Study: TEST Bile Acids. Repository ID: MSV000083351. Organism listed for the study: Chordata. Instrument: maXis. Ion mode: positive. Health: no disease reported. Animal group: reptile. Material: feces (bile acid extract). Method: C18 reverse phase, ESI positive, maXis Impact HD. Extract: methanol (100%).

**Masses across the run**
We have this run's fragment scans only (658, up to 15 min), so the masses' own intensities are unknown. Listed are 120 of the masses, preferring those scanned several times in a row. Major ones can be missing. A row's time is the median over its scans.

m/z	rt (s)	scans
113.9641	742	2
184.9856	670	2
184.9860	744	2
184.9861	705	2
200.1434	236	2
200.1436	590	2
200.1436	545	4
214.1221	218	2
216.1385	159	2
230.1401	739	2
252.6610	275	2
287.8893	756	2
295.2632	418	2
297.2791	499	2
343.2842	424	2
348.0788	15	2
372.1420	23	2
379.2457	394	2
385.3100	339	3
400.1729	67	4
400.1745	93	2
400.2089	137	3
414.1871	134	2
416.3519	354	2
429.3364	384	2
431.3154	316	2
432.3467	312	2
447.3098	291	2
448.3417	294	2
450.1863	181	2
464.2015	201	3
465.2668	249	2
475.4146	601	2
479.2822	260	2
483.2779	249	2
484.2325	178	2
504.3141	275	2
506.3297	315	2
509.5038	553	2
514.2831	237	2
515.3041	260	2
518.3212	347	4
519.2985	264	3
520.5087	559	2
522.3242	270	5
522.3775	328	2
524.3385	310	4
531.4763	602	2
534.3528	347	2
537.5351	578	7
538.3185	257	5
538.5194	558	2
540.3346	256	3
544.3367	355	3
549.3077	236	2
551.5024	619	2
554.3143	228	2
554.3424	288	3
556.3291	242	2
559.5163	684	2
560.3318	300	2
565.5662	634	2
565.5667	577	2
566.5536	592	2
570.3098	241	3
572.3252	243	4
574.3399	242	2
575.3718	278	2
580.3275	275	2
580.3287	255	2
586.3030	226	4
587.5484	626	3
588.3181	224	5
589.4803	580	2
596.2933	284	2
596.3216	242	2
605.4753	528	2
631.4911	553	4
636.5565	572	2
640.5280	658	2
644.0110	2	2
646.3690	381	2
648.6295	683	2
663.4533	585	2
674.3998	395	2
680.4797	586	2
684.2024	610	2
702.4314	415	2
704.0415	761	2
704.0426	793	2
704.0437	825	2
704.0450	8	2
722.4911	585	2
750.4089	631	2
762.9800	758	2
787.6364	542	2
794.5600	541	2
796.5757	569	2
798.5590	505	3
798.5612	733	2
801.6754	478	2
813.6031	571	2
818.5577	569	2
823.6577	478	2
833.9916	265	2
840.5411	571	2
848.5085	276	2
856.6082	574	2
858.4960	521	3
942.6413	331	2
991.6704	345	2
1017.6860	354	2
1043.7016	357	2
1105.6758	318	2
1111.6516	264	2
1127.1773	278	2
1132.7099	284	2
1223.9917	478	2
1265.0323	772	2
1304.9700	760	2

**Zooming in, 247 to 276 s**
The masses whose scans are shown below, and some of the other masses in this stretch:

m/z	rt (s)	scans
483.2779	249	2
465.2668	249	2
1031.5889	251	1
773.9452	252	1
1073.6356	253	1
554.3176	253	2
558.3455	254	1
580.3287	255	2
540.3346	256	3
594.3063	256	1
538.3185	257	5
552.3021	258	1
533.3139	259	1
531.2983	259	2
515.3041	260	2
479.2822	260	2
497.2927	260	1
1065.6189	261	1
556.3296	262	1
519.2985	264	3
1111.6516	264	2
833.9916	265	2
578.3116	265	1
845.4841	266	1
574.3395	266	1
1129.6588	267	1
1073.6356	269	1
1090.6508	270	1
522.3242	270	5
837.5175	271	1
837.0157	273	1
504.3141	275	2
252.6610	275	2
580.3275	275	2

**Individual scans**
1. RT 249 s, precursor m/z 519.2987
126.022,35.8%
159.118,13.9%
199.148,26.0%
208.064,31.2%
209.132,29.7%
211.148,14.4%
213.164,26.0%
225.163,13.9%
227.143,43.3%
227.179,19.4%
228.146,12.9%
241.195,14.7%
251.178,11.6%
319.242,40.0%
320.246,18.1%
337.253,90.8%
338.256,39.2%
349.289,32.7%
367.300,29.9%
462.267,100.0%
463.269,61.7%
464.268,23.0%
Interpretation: Unknown.

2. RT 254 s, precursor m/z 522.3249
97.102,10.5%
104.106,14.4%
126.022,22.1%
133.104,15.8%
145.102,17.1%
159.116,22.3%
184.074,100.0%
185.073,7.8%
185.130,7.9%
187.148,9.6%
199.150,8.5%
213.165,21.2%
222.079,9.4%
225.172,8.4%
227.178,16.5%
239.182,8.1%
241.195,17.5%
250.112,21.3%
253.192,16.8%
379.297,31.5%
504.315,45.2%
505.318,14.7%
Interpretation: Neutral losses: H2O to 504.315. By mass alone: 145.102 C11H13+, 97.102 C7H13+.

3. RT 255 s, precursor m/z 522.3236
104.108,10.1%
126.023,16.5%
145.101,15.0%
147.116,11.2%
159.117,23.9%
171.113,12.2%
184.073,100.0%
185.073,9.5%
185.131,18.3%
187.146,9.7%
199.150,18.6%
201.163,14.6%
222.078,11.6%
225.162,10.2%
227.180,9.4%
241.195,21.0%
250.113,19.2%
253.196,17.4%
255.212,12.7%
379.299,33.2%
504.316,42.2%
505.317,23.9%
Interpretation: By mass alone: 171.113 C8H15N2O2+, 159.117 C12H15+, 145.101 C11H13+, 104.108 C5H14NO+.

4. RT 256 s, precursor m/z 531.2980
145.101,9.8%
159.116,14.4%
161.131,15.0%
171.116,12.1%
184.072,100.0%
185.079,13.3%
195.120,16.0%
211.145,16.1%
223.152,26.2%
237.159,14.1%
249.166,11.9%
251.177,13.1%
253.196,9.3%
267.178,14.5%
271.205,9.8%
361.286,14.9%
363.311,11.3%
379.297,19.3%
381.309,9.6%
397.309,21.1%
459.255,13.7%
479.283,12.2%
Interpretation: By mass alone: 145.101 C11H13+.

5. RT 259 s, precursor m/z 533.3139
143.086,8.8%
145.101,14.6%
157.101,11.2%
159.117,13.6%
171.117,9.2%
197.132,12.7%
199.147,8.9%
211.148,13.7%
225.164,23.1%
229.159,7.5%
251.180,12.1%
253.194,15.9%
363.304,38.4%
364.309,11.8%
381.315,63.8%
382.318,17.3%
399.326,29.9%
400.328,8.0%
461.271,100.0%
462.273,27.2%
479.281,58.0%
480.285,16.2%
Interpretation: [M+H]+ of C27H48O8S; a weak lead is 5b-Cyprinol sulfate, CC(CCCC(CO)COS(=O)(=O)O)C1CCC2C3C(O)CC4CC(O)CCC4(C)C3CC(O)C12C or something close to it. Likely class: Steroids and steroid derivatives.
Peak assignments:
- 479.281 = C27H43O5S+ (3 H2O lost)
- 461.271 = C27H41O4S+
- 253.194 = C19H25+
- 251.180 = C19H23+
- 229.159 = C16H21O+
- 225.164 = C17H21+
- 211.148 = C16H19+
- 199.147 = C15H19+
- 197.132 = C15H17+
- 171.117 = C13H15+
- 159.117 = C12H15+
- 157.101 = C12H13+
- 145.101 = C11H13+
- 143.086 = C11H11+

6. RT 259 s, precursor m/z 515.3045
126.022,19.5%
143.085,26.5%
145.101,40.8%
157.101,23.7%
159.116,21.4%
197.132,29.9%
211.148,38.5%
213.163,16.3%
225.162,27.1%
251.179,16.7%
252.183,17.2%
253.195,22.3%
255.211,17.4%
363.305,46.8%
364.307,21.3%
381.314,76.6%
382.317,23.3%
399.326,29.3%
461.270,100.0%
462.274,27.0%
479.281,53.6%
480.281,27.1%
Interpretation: Ion formula probably C27H47O7S+. This ion alone may not settle the call.

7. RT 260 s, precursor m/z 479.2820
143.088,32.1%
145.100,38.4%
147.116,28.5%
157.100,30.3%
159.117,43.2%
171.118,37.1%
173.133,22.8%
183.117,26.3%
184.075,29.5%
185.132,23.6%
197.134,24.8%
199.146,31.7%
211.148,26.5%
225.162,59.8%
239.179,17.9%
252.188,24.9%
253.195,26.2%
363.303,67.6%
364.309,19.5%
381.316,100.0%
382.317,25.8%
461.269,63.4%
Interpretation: The ion is C27H43O5S+. This ion alone may not settle the call.

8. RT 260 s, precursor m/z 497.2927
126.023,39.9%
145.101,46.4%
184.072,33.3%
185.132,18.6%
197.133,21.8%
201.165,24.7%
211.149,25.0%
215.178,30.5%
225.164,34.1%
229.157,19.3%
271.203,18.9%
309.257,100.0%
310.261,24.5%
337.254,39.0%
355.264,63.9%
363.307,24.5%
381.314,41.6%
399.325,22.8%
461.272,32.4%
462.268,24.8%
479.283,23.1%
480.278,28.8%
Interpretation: Elutes with scan 5, and together they fit one molecule, C27H48O8S, as [M+H]+ there and [M+H-2H2O]+ here. Going by this scan only: Neutral losses: H2O to 479.283, 2 H2O to 461.272.

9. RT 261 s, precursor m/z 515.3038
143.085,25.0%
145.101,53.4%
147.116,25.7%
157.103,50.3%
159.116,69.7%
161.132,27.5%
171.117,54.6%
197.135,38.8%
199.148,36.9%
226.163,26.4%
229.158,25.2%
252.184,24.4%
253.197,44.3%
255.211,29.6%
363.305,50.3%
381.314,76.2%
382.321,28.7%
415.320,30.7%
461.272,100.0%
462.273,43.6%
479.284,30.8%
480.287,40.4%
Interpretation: The ion is C27H47O7S+. Likely class: Steroids and steroid derivatives.
Peak assignments:
- 479.284 = C27H43O5S+ (2 H2O lost)
- 461.272 = C27H41O4S+ (3 H2O lost)
- 415.320 = C27H43O3+
- 255.211 = C19H27+
- 229.158 = C16H21O+
- 199.148 = C15H19+
- 197.135 = C12H21S+
- 171.117 = C13H15+
- 161.132 = C12H17+
- 147.116 = C11H15+
- 145.101 = C11H13+
- 143.085 = C11H11+

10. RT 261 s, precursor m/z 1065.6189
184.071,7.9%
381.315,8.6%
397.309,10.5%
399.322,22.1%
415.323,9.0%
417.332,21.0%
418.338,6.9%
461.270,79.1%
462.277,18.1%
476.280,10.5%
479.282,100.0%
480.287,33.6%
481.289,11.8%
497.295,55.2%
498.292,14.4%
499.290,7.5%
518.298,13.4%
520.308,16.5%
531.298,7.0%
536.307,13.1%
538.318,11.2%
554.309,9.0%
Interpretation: Elutes with scan 5, and together they fit one molecule, C27H48O8S, as [M+H]+ there and [2M+H]+ here. So this ion is probably C54H97O16S2+.
Peak assignments:
- 518.298 = C40H38+•
- 498.292 = C37H38O+•
- 462.277 = C30H38O4+•
- 461.270 = C30H37O4+
- 415.323 = C24H47O3S+
- 381.315 = C27H41O+
Candidates for C27H48O8S [2M+H]+, with the chance of each:
- CC(CCCC(C)C1CCC2C3C(O)CC4CC(O)C(O)CC4(C)C3CC(O)C12C)COS(=O)(=O)O (in silico), p=0.07
- CC(CCCC(C)C1CC(O)C2C3CC(O)C4(O)CC(O)CCC4(C)C3CCC12C)COS(=O)(=O)O, p=0.04
- other, p=0.89

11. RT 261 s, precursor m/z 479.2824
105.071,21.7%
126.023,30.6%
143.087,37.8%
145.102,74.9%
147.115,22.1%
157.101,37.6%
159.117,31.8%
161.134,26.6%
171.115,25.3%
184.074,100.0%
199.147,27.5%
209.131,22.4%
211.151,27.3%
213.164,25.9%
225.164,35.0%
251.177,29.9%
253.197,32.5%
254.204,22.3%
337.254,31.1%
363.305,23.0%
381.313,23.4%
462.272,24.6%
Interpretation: By mass alone: 159.117 C12H15+, 157.101 C12H13+, 145.102 C11H13+, 105.071 C8H9+.

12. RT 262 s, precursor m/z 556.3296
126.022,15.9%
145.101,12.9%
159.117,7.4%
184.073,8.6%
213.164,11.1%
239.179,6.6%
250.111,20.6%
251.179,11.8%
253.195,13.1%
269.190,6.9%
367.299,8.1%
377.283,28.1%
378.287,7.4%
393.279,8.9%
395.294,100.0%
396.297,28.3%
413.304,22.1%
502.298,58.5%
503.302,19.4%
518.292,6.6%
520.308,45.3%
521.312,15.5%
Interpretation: The ion is C29H50NO7S+. Likely class: Steroids and steroid derivatives.
Peak assignments:
- 520.308 = C29H46NO5S+ (2 H2O lost)
- 502.298 = C29H44NO4S+ (3 H2O lost)
- 413.304 = C27H41O3+
- 395.294 = C27H39O2+
- 393.279 = C27H37O2+
- 377.283 = C27H37O+
- 367.299 = C26H39O+
- 269.190 = C19H25O+
- 253.195 = C19H25+
- 251.179 = C19H23+
- 250.111 = C10H20NO4S+
- 239.179 = C18H23+
- 213.164 = C16H21+
- 159.117 = C12H15+
- 145.101 = C11H13+
- 126.022 = C2H8NO3S+
Candidates for C29H49NO7S [M+H]+, with the chance of each:
- CC(CCCC(C)C1CCC2C3C(O)CC4CC(=O)CCC4(C)C3CC(O)C12C)C(=O)NCCS(=O)(=O)O (in silico), p=0.10
- other, p=0.90

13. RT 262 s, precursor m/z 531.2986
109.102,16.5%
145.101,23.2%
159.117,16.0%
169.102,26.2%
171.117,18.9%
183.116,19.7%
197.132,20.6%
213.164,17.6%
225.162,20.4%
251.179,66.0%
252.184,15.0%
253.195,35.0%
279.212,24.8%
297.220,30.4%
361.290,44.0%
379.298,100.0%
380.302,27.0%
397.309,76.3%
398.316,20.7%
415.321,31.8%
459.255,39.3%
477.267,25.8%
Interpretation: The ion is C27H47O8S+.

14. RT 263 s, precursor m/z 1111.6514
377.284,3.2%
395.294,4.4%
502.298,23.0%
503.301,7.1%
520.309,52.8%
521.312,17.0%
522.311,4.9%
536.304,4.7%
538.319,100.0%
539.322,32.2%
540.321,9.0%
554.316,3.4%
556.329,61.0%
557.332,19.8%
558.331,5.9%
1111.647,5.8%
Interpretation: The ion is C58H99N2O14S2+. This ion alone may not settle the call. Some main peaks are unassigned, so the spectrum may be mixed.

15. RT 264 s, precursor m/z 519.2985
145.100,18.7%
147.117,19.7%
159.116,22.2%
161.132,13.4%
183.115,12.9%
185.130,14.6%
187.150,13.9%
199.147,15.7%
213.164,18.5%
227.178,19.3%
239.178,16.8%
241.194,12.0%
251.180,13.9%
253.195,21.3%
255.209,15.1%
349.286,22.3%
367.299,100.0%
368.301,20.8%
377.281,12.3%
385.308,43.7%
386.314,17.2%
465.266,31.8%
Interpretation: C26H47O8S+; most likely C26H46O8S as [M+H]+. No structure assigned.

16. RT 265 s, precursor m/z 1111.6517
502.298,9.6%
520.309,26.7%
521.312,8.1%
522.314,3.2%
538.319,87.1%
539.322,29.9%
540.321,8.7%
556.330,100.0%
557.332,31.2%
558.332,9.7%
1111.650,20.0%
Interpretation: The ion is C58H99N2O14S2+. This ion alone may not settle the call. Some main peaks are unassigned, so the spectrum may be mixed.

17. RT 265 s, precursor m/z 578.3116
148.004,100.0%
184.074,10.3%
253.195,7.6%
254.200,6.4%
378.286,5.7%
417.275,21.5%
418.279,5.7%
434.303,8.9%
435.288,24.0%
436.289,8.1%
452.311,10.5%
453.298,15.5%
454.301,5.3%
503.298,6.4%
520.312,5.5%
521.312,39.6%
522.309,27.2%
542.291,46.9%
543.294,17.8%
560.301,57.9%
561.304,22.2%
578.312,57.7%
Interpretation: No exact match. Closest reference: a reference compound, CC(C=CC(=O)NCCS(=O)(=O)O)C1CCC2C3C(O)C(O)C4CC(O)CCC4(C)C3CCC12C ([M+Na]+ 536.2652), shifted by +42.0470 (+C3H6). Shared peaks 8, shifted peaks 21. So [M+Na]+ of C29H49NO7S. The link is tentative.
Peak assignments:
- 578.312 = precursor
- 560.301 = C29H47NNaO6S+ (H2O lost)
- 453.298 = C27H42NaO4+

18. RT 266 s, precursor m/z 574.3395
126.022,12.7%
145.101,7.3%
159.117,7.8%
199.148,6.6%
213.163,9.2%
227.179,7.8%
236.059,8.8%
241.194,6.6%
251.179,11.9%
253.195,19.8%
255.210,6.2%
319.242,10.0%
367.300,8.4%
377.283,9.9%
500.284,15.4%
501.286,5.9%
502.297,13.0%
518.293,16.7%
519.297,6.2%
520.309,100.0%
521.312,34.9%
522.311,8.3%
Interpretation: Level 3: C29H51NO8S | [M+H]+ | C1CC(O)CC2CC(O)C3C(CC(O)C4(C)C(C(C)CCC(O)C(C)C(=O)NCCS(=O)(=O)O)CCC34)C12C or isomer.
Peak assignments:
- 520.309 = C29H46NO5S+ (3 H2O lost)
- 502.297 = C29H44NO4S+
- 377.283 = C27H37O+
- 255.210 = C19H27+
- 253.195 = C19H25+
- 241.194 = C18H25+
- 236.059 = C8H14NO5S+
- 227.179 = C17H23+
- 213.163 = C16H21+
- 199.148 = C15H19+
- 159.117 = C12H15+
- 145.101 = C11H13+
- 126.022 = C2H8NO3S+

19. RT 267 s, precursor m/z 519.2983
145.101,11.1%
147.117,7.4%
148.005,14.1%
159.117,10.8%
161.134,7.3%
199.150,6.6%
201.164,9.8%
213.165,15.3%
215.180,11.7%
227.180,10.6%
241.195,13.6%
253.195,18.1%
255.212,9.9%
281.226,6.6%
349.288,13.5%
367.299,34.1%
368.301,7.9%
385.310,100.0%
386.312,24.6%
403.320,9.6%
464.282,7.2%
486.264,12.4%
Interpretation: The ion is C26H47O8S+.

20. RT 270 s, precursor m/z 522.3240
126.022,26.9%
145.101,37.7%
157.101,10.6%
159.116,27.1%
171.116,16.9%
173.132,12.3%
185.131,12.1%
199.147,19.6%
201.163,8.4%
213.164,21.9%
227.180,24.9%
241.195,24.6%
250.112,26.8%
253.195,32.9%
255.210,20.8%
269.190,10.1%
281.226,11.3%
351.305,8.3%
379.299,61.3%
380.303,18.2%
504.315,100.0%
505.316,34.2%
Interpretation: C29H48NO5S+; most likely C29H51NO7S as [M+H-2H2O]+. No structure assigned.
Peak assignments:
- 504.315 = C29H46NO4S+ (H2O lost)
- 379.299 = C27H39O+
- 351.305 = C26H39+
- 281.226 = C21H29+
- 269.190 = C19H25O+
- 253.195 = C19H25+
- 250.112 = C10H20NO4S+
- 241.195 = C18H25+
- 227.180 = C17H23+
- 213.164 = C16H21+
- 199.147 = C15H19+
- 173.132 = C13H17+
- 171.116 = C13H15+
- 159.116 = C12H15+
- 157.101 = C12H13+
- 145.101 = C11H13+
- 126.022 = C2H8NO3S+
Candidates for C29H51NO7S [M+H-2H2O]+, with the chance of each:
- CC(CCCC(C)C1CCC2C3C(O)CC4CC(O)CCC4(C)C3CC(O)C12C)C(=O)NCCS(=O)(=O)O, p=0.45
- other, p=0.55

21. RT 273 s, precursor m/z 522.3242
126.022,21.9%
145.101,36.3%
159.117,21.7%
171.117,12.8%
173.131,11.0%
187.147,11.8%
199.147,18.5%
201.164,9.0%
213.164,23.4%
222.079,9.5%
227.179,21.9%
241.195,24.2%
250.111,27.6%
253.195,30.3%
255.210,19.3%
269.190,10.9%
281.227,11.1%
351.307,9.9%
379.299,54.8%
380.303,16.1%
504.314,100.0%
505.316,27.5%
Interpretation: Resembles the [M+H-2H2O]+ spectrum of (((3a,7a,14a)-3,7,14-trihydroxy-24-oxocholan-24-yl)amino)ethanesulfonic acid (CC(CCC(=O)NCCS(=O)(=O)O)C1CCC2(O)C3C(O)CC4CC(O)CCC4(C)C3CCC12C, m/z 480.2778); the precursor differs by +C3H6. 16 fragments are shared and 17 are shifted. Ion formula C29H48NO5S+. The scaffold is a hypothesis.
Peak assignments:
- 504.314 = C29H46NO4S+ (H2O lost)
- 379.299 = C27H39O+
- 269.190 = C19H25O+
- 253.195 = C19H25+
- 250.111 = C10H20NO4S+
- 241.195 = C18H25+
- 227.179 = C17H23+
- 213.164 = C16H21+
- 201.164 = C15H21+
- 199.147 = C15H19+
- 171.117 = C13H15+
- 159.117 = C12H15+
- 145.101 = C11H13+
- 126.022 = C2H8NO3S+

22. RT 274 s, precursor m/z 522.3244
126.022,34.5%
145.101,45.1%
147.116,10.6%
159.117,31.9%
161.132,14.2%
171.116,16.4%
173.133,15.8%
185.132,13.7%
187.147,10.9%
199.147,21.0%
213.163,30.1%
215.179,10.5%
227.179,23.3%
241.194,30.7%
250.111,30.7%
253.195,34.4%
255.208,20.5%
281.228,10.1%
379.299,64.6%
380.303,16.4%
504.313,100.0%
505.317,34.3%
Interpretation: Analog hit: (((3a,7a,14a)-3,7,14-trihydroxy-24-oxocholan-24-yl)amino)ethanesulfonic acid | CC(CCC(=O)NCCS(=O)(=O)O)C1CCC2(O)C3C(O)CC4CC(O)CCC4(C)C3CCC12C | [M+H-2H2O]+ | delta +42.0470 | +C3H6. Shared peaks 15, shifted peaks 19. Ion formula C29H48NO5S+. The scaffold is a hypothesis.
Peak assignments:
- 504.313 = C29H46NO4S+ (H2O lost)
- 379.299 = C27H39O+
- 253.195 = C19H25+
- 250.111 = C10H20NO4S+
- 241.194 = C18H25+
- 227.179 = C17H23+
- 215.179 = C16H23+
- 213.163 = C16H21+
- 185.132 = C14H17+
- 173.133 = C13H17+
- 171.116 = C13H15+
- 161.132 = C12H17+
- 159.117 = C12H15+
- 147.116 = C11H15+
- 145.101 = C11H13+
- 126.022 = C2H8NO3S+

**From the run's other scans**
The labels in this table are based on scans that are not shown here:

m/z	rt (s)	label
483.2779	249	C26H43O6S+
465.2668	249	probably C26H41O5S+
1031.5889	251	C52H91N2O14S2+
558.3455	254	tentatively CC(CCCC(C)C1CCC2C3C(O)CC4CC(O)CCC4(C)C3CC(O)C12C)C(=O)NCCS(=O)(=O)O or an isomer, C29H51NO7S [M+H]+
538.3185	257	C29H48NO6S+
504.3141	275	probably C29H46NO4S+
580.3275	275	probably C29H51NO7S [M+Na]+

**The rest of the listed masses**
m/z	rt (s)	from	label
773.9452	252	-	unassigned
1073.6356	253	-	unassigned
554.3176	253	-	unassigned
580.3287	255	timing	probably [M+Na]+ of the molecule that gives 558.3455 (C29H51NO7S)
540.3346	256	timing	probably [M+H-H2O]+ of the molecule that gives 558.3455 (C29H51NO7S)
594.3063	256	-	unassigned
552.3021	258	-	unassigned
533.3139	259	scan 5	tentatively 5b-Cyprinol sulfate or an isomer, C27H48O8S [M+H]+
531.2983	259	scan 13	probably C27H47O8S+
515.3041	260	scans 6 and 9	tentatively C27H47O7S+
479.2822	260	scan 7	probably C27H43O5S+
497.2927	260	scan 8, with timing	probably [M+H-2H2O]+ of the molecule that gives 533.3139 (tentatively 5b-Cyprinol sulfate or an isomer)
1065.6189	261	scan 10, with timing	probably [2M+H]+ of the molecule that gives 533.3139 (tentatively 5b-Cyprinol sulfate or an isomer)
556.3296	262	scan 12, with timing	probably [M+H]+ of the molecule that gives 578.3116 (C29H49NO7S)
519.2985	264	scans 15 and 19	probably C26H46O8S [M+H]+
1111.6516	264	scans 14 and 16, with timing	probably [2M+H]+ of the molecule that gives 578.3116 (C29H49NO7S)
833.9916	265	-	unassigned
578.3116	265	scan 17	probably C29H49NO7S [M+Na]+
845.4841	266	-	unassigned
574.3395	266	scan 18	tentatively CC(CCC(O)C(C)C(=O)NCCS(=O)(=O)O)C1CCC2C3C(O)CC4CC(O)CCC4(C)C3CC(O)C12C or an isomer, C29H51NO8S [M+H]+
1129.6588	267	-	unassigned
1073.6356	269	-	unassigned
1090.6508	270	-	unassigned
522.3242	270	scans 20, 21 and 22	probably C29H51NO7S [M+H-2H2O]+
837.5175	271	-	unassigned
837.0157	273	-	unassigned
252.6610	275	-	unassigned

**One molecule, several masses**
- At 254 s, 3 masses probably come from one molecule, tentatively CC(CCCC(C)C1CCC2C3C(O)CC4CC(O)CCC4(C)C3CC(O)C12C)C(=O)NCCS(=O)(=O)O or an isomer (C29H51NO7S): 558.3455 [M+H]+, 580.3287 [M+Na]+ and 540.3346 [M+H-H2O]+.
- At 259 s, 3 masses probably come from one molecule, tentatively 5b-Cyprinol sulfate or an isomer (C27H48O8S): 533.3139 [M+H]+, 497.2927 [M+H-2H2O]+ and 1065.6189 [2M+H]+.
- At 265 s, 3 masses probably come from one molecule, C29H49NO7S: 578.3116 [M+Na]+, 556.3296 [M+H]+ and 1111.6516 [2M+H]+.